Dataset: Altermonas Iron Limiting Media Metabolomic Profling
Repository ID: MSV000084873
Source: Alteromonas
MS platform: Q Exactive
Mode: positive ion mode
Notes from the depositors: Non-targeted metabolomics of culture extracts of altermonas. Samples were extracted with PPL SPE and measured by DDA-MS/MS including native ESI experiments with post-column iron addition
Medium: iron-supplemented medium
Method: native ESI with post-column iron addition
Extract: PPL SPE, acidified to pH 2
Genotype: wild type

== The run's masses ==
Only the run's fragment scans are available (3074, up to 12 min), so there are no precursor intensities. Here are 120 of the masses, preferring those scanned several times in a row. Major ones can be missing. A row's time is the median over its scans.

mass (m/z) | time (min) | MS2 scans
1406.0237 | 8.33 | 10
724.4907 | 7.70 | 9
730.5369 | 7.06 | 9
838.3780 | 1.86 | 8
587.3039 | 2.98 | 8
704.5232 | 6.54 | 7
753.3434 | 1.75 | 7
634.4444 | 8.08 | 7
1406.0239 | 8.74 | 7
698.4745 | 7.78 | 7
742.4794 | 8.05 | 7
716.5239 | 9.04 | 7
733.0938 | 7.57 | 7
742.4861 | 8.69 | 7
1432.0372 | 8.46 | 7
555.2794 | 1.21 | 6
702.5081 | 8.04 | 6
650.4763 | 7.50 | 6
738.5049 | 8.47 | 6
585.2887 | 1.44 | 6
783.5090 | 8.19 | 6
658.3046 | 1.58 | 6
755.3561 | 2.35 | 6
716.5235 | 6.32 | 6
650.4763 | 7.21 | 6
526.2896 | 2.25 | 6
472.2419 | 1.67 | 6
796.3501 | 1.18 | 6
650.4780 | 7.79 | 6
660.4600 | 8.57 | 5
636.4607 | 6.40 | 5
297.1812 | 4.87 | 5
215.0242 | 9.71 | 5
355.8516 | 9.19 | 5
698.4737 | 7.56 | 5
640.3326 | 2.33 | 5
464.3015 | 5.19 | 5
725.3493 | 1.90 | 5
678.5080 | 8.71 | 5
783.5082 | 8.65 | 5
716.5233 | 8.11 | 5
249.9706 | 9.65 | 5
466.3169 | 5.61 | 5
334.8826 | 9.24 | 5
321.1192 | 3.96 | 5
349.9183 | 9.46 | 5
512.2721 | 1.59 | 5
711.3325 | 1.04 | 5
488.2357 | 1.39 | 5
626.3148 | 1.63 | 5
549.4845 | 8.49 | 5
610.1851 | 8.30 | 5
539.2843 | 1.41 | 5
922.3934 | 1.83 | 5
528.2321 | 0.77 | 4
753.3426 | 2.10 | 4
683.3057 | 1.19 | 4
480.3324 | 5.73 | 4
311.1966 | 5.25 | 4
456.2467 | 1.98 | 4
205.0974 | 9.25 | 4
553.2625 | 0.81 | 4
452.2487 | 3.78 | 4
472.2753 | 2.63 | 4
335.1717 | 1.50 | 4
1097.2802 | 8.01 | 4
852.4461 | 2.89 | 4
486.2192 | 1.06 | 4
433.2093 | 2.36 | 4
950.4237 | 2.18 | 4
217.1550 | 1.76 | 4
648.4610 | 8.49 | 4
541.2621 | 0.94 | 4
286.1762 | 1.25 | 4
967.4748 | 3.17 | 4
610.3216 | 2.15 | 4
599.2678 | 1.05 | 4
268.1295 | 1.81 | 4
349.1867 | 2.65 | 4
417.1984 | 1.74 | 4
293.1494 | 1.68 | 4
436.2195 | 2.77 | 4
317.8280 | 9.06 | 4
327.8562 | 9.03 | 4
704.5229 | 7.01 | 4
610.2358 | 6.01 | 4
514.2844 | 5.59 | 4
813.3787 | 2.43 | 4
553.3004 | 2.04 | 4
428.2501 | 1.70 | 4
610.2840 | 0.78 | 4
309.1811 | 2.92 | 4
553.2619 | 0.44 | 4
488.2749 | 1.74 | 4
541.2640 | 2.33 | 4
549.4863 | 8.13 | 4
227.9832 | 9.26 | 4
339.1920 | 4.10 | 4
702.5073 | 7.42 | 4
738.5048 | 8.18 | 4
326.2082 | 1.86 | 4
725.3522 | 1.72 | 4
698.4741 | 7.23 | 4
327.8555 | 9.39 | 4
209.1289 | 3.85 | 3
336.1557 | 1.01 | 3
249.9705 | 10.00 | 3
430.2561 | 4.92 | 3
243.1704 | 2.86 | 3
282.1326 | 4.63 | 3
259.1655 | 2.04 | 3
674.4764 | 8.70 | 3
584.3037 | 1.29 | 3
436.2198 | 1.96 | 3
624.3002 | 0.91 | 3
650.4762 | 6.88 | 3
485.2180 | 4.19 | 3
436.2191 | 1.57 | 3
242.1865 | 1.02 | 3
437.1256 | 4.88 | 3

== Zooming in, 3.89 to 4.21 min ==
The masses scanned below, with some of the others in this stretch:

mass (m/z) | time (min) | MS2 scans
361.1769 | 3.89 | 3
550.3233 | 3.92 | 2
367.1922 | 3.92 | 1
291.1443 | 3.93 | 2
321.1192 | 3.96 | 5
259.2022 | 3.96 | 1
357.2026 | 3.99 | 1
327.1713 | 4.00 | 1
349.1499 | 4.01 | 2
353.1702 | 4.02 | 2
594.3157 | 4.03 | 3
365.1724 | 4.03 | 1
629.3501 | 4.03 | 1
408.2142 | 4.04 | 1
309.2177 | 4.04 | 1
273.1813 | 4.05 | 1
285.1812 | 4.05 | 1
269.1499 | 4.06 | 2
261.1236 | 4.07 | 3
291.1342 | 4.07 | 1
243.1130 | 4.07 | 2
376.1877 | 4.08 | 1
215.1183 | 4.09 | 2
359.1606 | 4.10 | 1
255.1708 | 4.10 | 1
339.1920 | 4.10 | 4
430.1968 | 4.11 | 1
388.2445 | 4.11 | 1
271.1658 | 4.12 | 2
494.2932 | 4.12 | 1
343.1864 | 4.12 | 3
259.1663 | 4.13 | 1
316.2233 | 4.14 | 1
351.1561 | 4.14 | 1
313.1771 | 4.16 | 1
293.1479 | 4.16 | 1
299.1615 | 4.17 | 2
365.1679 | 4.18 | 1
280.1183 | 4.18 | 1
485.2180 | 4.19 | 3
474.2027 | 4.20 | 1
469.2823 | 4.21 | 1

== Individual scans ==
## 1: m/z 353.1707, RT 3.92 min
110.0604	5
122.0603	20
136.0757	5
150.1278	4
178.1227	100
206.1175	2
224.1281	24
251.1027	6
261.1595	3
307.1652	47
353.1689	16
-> C17H25N2O6+; most likely C17H24N2O6 as [M+H]+. No structure assigned. Likely class: Carboxylic acids and derivatives.
Fragment ions:
353.1689 = C17H25N2O6+ precursor
307.1652 = C16H23N2O4+ (loss of CH2O2)
251.1027 = C12H15N2O4+
224.1281 = C12H18NO3+
178.1227 = C11H16NO+
136.0757 = C8H10NO+
122.0603 = C7H8NO+
110.0604 = C6H8NO+

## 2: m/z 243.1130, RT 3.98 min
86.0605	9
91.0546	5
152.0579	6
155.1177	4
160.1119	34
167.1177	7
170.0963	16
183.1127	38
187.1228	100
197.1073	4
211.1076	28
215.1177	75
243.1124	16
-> Composition C14H15N2O2+; not identified further.
Fragment ions:
243.1124 = C14H15N2O2+ precursor
215.1177 = C13H15N2O+ (loss of CO)
197.1073 = C13H13N2+ (loss of CH2O2)
187.1228 = C12H15N2+ (loss of C2O2)
170.0963 = C12H12N+ (loss of C2H3NO2)
160.1119 = C11H14N+ (loss of C3HNO2)
91.0546 = C7H7+
86.0605 = C4H8NO+

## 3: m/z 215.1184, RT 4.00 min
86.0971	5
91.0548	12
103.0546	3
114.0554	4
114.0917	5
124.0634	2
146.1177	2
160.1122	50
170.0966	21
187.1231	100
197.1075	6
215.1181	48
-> Composition C13H15N2O+; not identified further.
Fragment ions:
215.1181 = C13H15N2O+ precursor
197.1075 = C13H13N2+ (loss of H2O)
187.1231 = C12H15N2+ (loss of CO)
170.0966 = C12H12N+ (loss of CH3NO)
160.1122 = C11H14N+ (loss of C2HNO)
91.0548 = C7H7+

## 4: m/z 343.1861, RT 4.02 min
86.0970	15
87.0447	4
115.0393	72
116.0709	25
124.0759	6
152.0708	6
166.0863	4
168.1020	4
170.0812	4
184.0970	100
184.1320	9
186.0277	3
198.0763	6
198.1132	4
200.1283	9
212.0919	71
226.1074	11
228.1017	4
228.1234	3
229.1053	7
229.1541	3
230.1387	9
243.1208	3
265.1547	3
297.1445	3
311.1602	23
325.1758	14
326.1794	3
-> C16H27N2O6+; most likely C16H26N2O6 as [M+H]+. No structure assigned. Likely class: Carboxylic acids and derivatives.
Fragment ions:
325.1758 = C16H25N2O5+ (loss of H2O)
311.1602 = C15H23N2O5+ (loss of CH4O)
230.1387 = C11H20NO4+
226.1074 = C11H16NO4+
212.0919 = C10H14NO4+
200.1283 = C10H18NO3+
198.1132 = C10H16NO3+
198.0763 = C9H12NO4+
184.0970 = C9H14NO3+
170.0812 = C8H12NO3+
152.0708 = C8H10NO2+
124.0759 = C7H10NO+
116.0709 = C5H10NO2+
115.0393 = C5H7O3+
87.0447 = C4H7O2+
86.0970 = C5H12N+

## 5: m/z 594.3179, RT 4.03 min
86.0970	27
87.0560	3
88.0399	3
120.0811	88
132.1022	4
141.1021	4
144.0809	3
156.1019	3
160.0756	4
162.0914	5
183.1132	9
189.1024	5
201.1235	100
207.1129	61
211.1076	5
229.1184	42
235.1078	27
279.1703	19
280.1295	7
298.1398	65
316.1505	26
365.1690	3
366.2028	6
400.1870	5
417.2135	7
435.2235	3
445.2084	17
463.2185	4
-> C28H44N5O9+; most likely C28H43N5O9 as [M+H]+. No structure assigned. Likely class: Polypeptides.
Fragment ions:
463.2185 = C22H31N4O7+
445.2084 = C22H29N4O6+
400.1870 = C21H26N3O5+
366.2028 = C18H28N3O5+
316.1505 = C13H22N3O6+
298.1398 = C13H20N3O5+
280.1295 = C13H18N3O4+
279.1703 = C15H23N2O3+
235.1078 = C12H15N2O3+
229.1184 = C10H17N2O4+
211.1076 = C10H15N2O3+
207.1129 = C11H15N2O2+
201.1235 = C9H17N2O3+
189.1024 = C11H13N2O+
183.1132 = C9H15N2O2+
162.0914 = C10H12NO+
141.1021 = C7H13N2O+
120.0811 = C8H10N+
86.0970 = C5H12N+

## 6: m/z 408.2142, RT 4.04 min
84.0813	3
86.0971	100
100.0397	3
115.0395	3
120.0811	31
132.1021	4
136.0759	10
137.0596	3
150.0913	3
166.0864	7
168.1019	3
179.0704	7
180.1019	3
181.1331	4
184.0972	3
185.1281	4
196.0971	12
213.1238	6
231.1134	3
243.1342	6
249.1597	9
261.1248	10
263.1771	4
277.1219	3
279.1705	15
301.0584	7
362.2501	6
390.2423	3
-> Ion formula probably C20H30N3O6+.
Fragment ions:
279.1705 = C15H23N2O3+
261.1248 = C14H17N2O3+
249.1597 = C14H21N2O2+
243.1342 = C11H19N2O4+
213.1238 = C10H17N2O3+
196.0971 = C10H14NO3+
185.1281 = C9H17N2O2+
179.0704 = C10H11O3+
166.0864 = C9H12NO2+
136.0759 = C8H10NO+
120.0811 = C8H10N+
86.0971 = C5H12N+

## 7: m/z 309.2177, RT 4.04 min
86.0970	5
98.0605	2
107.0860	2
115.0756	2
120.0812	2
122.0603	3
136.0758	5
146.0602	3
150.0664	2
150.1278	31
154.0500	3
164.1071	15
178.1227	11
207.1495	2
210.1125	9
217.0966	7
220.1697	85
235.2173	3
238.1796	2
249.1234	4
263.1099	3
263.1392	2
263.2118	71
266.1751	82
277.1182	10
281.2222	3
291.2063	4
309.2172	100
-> C17H29N2O3+; most likely C17H28N2O3 as [M+H]+. No structure assigned. Likely class: Carboxylic acids and derivatives.
Fragment ions:
309.2172 = C17H29N2O3+ precursor
291.2063 = C17H27N2O2+ (loss of H2O)
266.1751 = C15H24NO3+ (loss of C2H5N)
263.2118 = C16H27N2O+ (loss of CH2O2)
220.1697 = C14H22NO+ (loss of C3H7NO2)
210.1125 = C11H16NO3+ (loss of C6H13N)
178.1227 = C11H16NO+
164.1071 = C10H14NO+
150.1278 = C10H16N+
136.0758 = C8H10NO+
86.0970 = C5H12N+

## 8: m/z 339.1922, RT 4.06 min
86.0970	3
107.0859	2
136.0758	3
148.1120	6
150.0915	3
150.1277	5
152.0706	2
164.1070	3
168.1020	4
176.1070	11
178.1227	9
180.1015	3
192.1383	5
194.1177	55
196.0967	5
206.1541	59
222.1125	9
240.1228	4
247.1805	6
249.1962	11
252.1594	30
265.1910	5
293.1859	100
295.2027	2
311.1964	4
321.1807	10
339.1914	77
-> C17H27N2O5+; most likely C17H26N2O5 as [M+H]+. No structure assigned. Likely class: Carboxylic acids and derivatives.
Fragment ions:
339.1914 = C17H27N2O5+ precursor
321.1807 = C17H25N2O4+ (loss of H2O)
311.1964 = C16H27N2O4+ (loss of CO)
293.1859 = C16H25N2O3+ (loss of CH2O2)
265.1910 = C15H25N2O2+ (loss of C2H2O3)
252.1594 = C14H22NO3+ (loss of C3H5NO2)
249.1962 = C15H25N2O+ (loss of C2H2O4)
247.1805 = C15H23N2O+ (loss of C2H4O4)
240.1228 = C12H18NO4+ (loss of C5H9NO)
222.1125 = C12H16NO3+
206.1541 = C13H20NO+
196.0967 = C10H14NO3+
194.1177 = C11H16NO2+
192.1383 = C12H18NO+
178.1227 = C11H16NO+
176.1070 = C11H14NO+
150.1277 = C10H16N+
148.1120 = C10H14N+

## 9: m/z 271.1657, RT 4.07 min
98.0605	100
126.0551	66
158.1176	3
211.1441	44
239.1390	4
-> Ion formula probably C13H23N2O4+. Another ion of the same compound would help confirm this.
Fragment ions:
211.1441 = C11H19N2O2+ (loss of C2H4O2)
126.0551 = C6H8NO2+
98.0605 = C5H8NO+

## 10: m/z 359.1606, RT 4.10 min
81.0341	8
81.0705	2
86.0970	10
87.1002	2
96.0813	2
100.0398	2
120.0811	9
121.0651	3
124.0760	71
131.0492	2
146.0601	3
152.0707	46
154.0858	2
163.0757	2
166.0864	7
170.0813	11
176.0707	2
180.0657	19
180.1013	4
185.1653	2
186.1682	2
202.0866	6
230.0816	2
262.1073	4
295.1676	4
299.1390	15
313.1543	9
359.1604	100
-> Composition C19H23N2O5+; not identified further. Likely class: Carboxylic acids and derivatives.
Fragment ions:
359.1604 = C19H23N2O5+ precursor
313.1543 = C18H21N2O3+ (loss of CH2O2)
299.1390 = C17H19N2O3+ (loss of C2H4O2)
262.1073 = C14H16NO4+ (loss of C5H7NO)
202.0866 = C12H12NO2+
180.1013 = C10H14NO2+
180.0657 = C9H10NO3+
170.0813 = C8H12NO3+
166.0864 = C9H12NO2+
152.0707 = C8H10NO2+
124.0760 = C7H10NO+
120.0811 = C8H10N+
86.0970 = C5H12N+
81.0341 = C5H5O+

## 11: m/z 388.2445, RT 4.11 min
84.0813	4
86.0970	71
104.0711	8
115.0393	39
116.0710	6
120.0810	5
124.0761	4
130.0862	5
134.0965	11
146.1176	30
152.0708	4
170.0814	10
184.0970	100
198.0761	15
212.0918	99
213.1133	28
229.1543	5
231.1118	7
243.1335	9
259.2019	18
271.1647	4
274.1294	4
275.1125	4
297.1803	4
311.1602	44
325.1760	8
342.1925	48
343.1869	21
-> C18H34N3O6+; most likely C18H33N3O6 as [M+H]+. No structure assigned.
Structure candidates for C18H33N3O6 [M+H]+, most likely first:
CC(=O)NC(CO)C(=O)NC(CC(C)C)C(=O)NC(CC(C)(C)C)C(=O)O, p=19%
other, p=81%
Fragment ions:
343.1869 = C16H27N2O6+ (loss of C2H7N)
342.1925 = C17H28NO6+ (loss of CH6N2)
325.1760 = C16H25N2O5+
311.1602 = C15H23N2O5+
297.1803 = C15H25N2O4+ (loss of C3H9NO2)
274.1294 = C12H20NO6+
259.2019 = C13H27N2O3+
243.1335 = C11H19N2O4+
229.1543 = C11H21N2O3+
213.1133 = C11H17O4+
212.0918 = C10H14NO4+
198.0761 = C9H12NO4+
184.0970 = C9H14NO3+
170.0814 = C8H12NO3+
152.0708 = C8H10NO2+
146.1176 = C7H16NO2+
134.0965 = C9H12N+
130.0862 = C6H12NO2+
120.0810 = C8H10N+
116.0710 = C5H10NO2+
115.0393 = C5H7O3+
104.0711 = C4H10NO2+
86.0970 = C5H12N+
84.0813 = C5H10N+

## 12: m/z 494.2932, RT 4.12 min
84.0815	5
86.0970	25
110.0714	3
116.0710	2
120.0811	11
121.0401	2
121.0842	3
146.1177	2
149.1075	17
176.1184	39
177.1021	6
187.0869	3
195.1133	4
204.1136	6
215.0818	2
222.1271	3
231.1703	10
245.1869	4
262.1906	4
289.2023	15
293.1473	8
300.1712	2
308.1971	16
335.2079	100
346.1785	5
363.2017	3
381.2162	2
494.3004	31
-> By mass alone: 149.1075 C9H13N2+, 120.0811 C8H10N+, 86.0970 C5H12N+. Formula: undetermined. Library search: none.

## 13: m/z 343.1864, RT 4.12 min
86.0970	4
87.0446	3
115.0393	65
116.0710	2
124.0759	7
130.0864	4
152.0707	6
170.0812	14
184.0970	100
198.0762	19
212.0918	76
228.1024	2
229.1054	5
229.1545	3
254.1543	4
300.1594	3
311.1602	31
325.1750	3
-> Composition C16H27N2O6+; not identified further. Likely class: Carboxylic acids and derivatives.
Fragment ions:
311.1602 = C15H23N2O5+ (loss of CH4O)
212.0918 = C10H14NO4+
198.0762 = C9H12NO4+
184.0970 = C9H14NO3+
170.0812 = C8H12NO3+
152.0707 = C8H10NO2+
124.0759 = C7H10NO+
115.0393 = C5H7O3+

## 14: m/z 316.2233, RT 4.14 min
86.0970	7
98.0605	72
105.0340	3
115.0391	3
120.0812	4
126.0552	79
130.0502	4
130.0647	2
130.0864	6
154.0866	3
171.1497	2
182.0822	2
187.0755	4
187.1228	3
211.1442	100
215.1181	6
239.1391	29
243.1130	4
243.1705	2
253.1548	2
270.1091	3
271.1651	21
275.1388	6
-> Ion formula probably C15H30N3O4+.
Fragment ions:
271.1651 = C13H23N2O4+ (loss of C2H7N)
239.1391 = C12H19N2O3+
211.1442 = C11H19N2O2+
130.0864 = C6H12NO2+
126.0552 = C6H8NO2+
120.0812 = C8H10N+
98.0605 = C5H8NO+
86.0970 = C5H12N+

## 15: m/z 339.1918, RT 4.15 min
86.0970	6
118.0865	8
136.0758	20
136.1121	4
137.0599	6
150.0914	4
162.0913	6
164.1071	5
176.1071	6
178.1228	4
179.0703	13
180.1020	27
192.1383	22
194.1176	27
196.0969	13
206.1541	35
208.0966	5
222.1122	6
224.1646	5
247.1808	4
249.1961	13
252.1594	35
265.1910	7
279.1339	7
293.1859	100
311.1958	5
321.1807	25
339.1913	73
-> C17H27N2O5+; most likely C17H26N2O5 as [M+H]+. No structure assigned. Likely class: Carboxylic acids and derivatives.
Fragment ions:
339.1913 = C17H27N2O5+ precursor
321.1807 = C17H25N2O4+ (loss of H2O)
311.1958 = C16H27N2O4+ (loss of CO)
293.1859 = C16H25N2O3+ (loss of CH2O2)
279.1339 = C14H19N2O4+ (loss of C3H8O)
265.1910 = C15H25N2O2+ (loss of C2H2O3)
252.1594 = C14H22NO3+ (loss of C3H5NO2)
249.1961 = C15H25N2O+ (loss of C2H2O4)
247.1808 = C15H23N2O+ (loss of C2H4O4)
224.1646 = C13H22NO2+
222.1122 = C12H16NO3+
208.0966 = C11H14NO3+
206.1541 = C13H20NO+
196.0969 = C10H14NO3+
194.1176 = C11H16NO2+
192.1383 = C12H18NO+
180.1020 = C10H14NO2+
179.0703 = C10H11O3+
178.1228 = C11H16NO+
176.1071 = C11H14NO+
164.1071 = C10H14NO+
162.0913 = C10H12NO+
137.0599 = C8H9O2+
136.0758 = C8H10NO+
118.0865 = C5H12NO2+
86.0970 = C5H12N+

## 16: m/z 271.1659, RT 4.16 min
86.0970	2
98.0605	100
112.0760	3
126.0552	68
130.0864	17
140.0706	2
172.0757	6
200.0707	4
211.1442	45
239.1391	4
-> Ion formula probably C13H23N2O4+. Another ion of the same compound would help confirm this.
Fragment ions:
239.1391 = C12H19N2O3+ (loss of CH4O)
211.1442 = C11H19N2O2+ (loss of C2H4O2)
172.0757 = C11H10NO+
130.0864 = C6H12NO2+
126.0552 = C6H8NO2+
98.0605 = C5H8NO+

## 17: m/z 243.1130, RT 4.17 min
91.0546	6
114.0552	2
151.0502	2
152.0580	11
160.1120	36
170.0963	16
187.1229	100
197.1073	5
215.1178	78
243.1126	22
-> Composition C14H15N2O2+; not identified further.
Fragment ions:
243.1126 = C14H15N2O2+ precursor
215.1178 = C13H15N2O+ (loss of CO)
197.1073 = C13H13N2+ (loss of CH2O2)
187.1229 = C12H15N2+ (loss of C2O2)
170.0963 = C12H12N+ (loss of C2H3NO2)
160.1120 = C11H14N+ (loss of C3HNO2)
152.0580 = C7H8N2O2+•
91.0546 = C7H7+

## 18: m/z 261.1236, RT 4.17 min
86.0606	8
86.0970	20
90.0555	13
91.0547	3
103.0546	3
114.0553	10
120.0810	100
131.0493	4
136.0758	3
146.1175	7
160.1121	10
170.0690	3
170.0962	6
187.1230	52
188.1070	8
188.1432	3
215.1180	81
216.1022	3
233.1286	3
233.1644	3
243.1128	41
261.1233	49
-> Composition C14H17N2O3+; not identified further. Likely class: Carboxylic acids and derivatives.
Fragment ions:
261.1233 = C14H17N2O3+ precursor
243.1128 = C14H15N2O2+ (loss of H2O)
215.1180 = C13H15N2O+ (loss of CH2O2)
188.1070 = C12H14NO+ (loss of C2H3NO2)
187.1230 = C12H15N2+ (loss of C2H2O3)
170.0962 = C12H12N+ (loss of C2H5NO3)
160.1121 = C11H14N+
120.0810 = C8H10N+
114.0553 = C5H8NO2+
90.0555 = C3H8NO2+
86.0970 = C5H12N+
86.0606 = C4H8NO+

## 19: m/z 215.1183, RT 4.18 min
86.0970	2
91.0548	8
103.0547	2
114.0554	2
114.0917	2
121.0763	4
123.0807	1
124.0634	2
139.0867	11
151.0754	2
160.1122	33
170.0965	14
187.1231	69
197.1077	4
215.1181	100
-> Composition C13H15N2O+; not identified further.
Fragment ions:
215.1181 = C13H15N2O+ precursor
197.1077 = C13H13N2+ (loss of H2O)
187.1231 = C12H15N2+ (loss of CO)
170.0965 = C12H12N+ (loss of CH3NO)
160.1122 = C11H14N+ (loss of C2HNO)
139.0867 = C7H11N2O+ (loss of C6H4)
121.0763 = C7H9N2+ (loss of C6H6O)
91.0548 = C7H7+

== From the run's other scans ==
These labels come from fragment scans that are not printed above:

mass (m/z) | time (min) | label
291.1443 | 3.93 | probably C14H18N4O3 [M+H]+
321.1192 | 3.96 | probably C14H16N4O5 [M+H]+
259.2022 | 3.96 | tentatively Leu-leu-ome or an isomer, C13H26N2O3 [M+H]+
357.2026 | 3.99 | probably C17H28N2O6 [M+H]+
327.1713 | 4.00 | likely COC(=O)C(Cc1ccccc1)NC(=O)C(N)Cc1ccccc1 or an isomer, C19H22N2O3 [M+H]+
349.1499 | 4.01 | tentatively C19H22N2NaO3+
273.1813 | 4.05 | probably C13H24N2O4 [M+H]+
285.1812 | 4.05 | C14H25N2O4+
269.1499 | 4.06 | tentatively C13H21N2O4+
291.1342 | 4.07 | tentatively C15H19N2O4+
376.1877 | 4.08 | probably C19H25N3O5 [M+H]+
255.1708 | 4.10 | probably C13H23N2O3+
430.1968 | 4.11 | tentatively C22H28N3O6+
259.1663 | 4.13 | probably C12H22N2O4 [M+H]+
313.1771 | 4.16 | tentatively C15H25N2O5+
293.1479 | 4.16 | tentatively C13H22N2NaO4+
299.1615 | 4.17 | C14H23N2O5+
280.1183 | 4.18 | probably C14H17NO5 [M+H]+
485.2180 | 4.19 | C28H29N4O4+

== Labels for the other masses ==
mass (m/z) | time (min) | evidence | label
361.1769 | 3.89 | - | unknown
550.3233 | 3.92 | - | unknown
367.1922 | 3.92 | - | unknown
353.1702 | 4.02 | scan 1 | probably C17H24N2O6 [M+H]+
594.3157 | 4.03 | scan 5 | probably C28H43N5O9 [M+H]+
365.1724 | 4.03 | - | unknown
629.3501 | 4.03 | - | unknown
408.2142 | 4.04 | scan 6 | tentatively C20H30N3O6+
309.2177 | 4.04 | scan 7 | probably C17H28N2O3 [M+H]+
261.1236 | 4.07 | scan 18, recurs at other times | C14H17N2O3+ (perhaps background, or a peak's tail)
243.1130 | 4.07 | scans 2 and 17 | C14H15N2O2+
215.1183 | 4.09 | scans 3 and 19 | C13H15N2O+
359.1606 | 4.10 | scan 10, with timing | probably [M+H-NH3]+ of the molecule that gives 376.1877 (C19H25N3O5)
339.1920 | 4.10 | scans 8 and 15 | probably C17H26N2O5 [M+H]+
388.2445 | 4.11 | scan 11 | probably C18H33N3O6 [M+H]+
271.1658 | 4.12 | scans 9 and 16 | tentatively C13H23N2O4+
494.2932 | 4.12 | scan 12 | unknown
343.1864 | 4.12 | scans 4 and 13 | probably C16H26N2O6 [M+H]+
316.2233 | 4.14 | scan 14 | tentatively C15H30N3O4+
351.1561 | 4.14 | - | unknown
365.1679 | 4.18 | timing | probably [M+Na]+ of the molecule that gives 343.1864 (C16H26N2O6)
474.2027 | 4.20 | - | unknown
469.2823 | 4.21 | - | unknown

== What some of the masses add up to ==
- At 4.08 min, 2 masses probably come from one molecule, C19H25N3O5: 376.1877 [M+H]+ and 359.1606 [M+H-NH3]+.
- At 4.12 min, 2 masses probably come from one molecule, C16H26N2O6: 343.1864 [M+H]+ and 365.1679 [M+Na]+.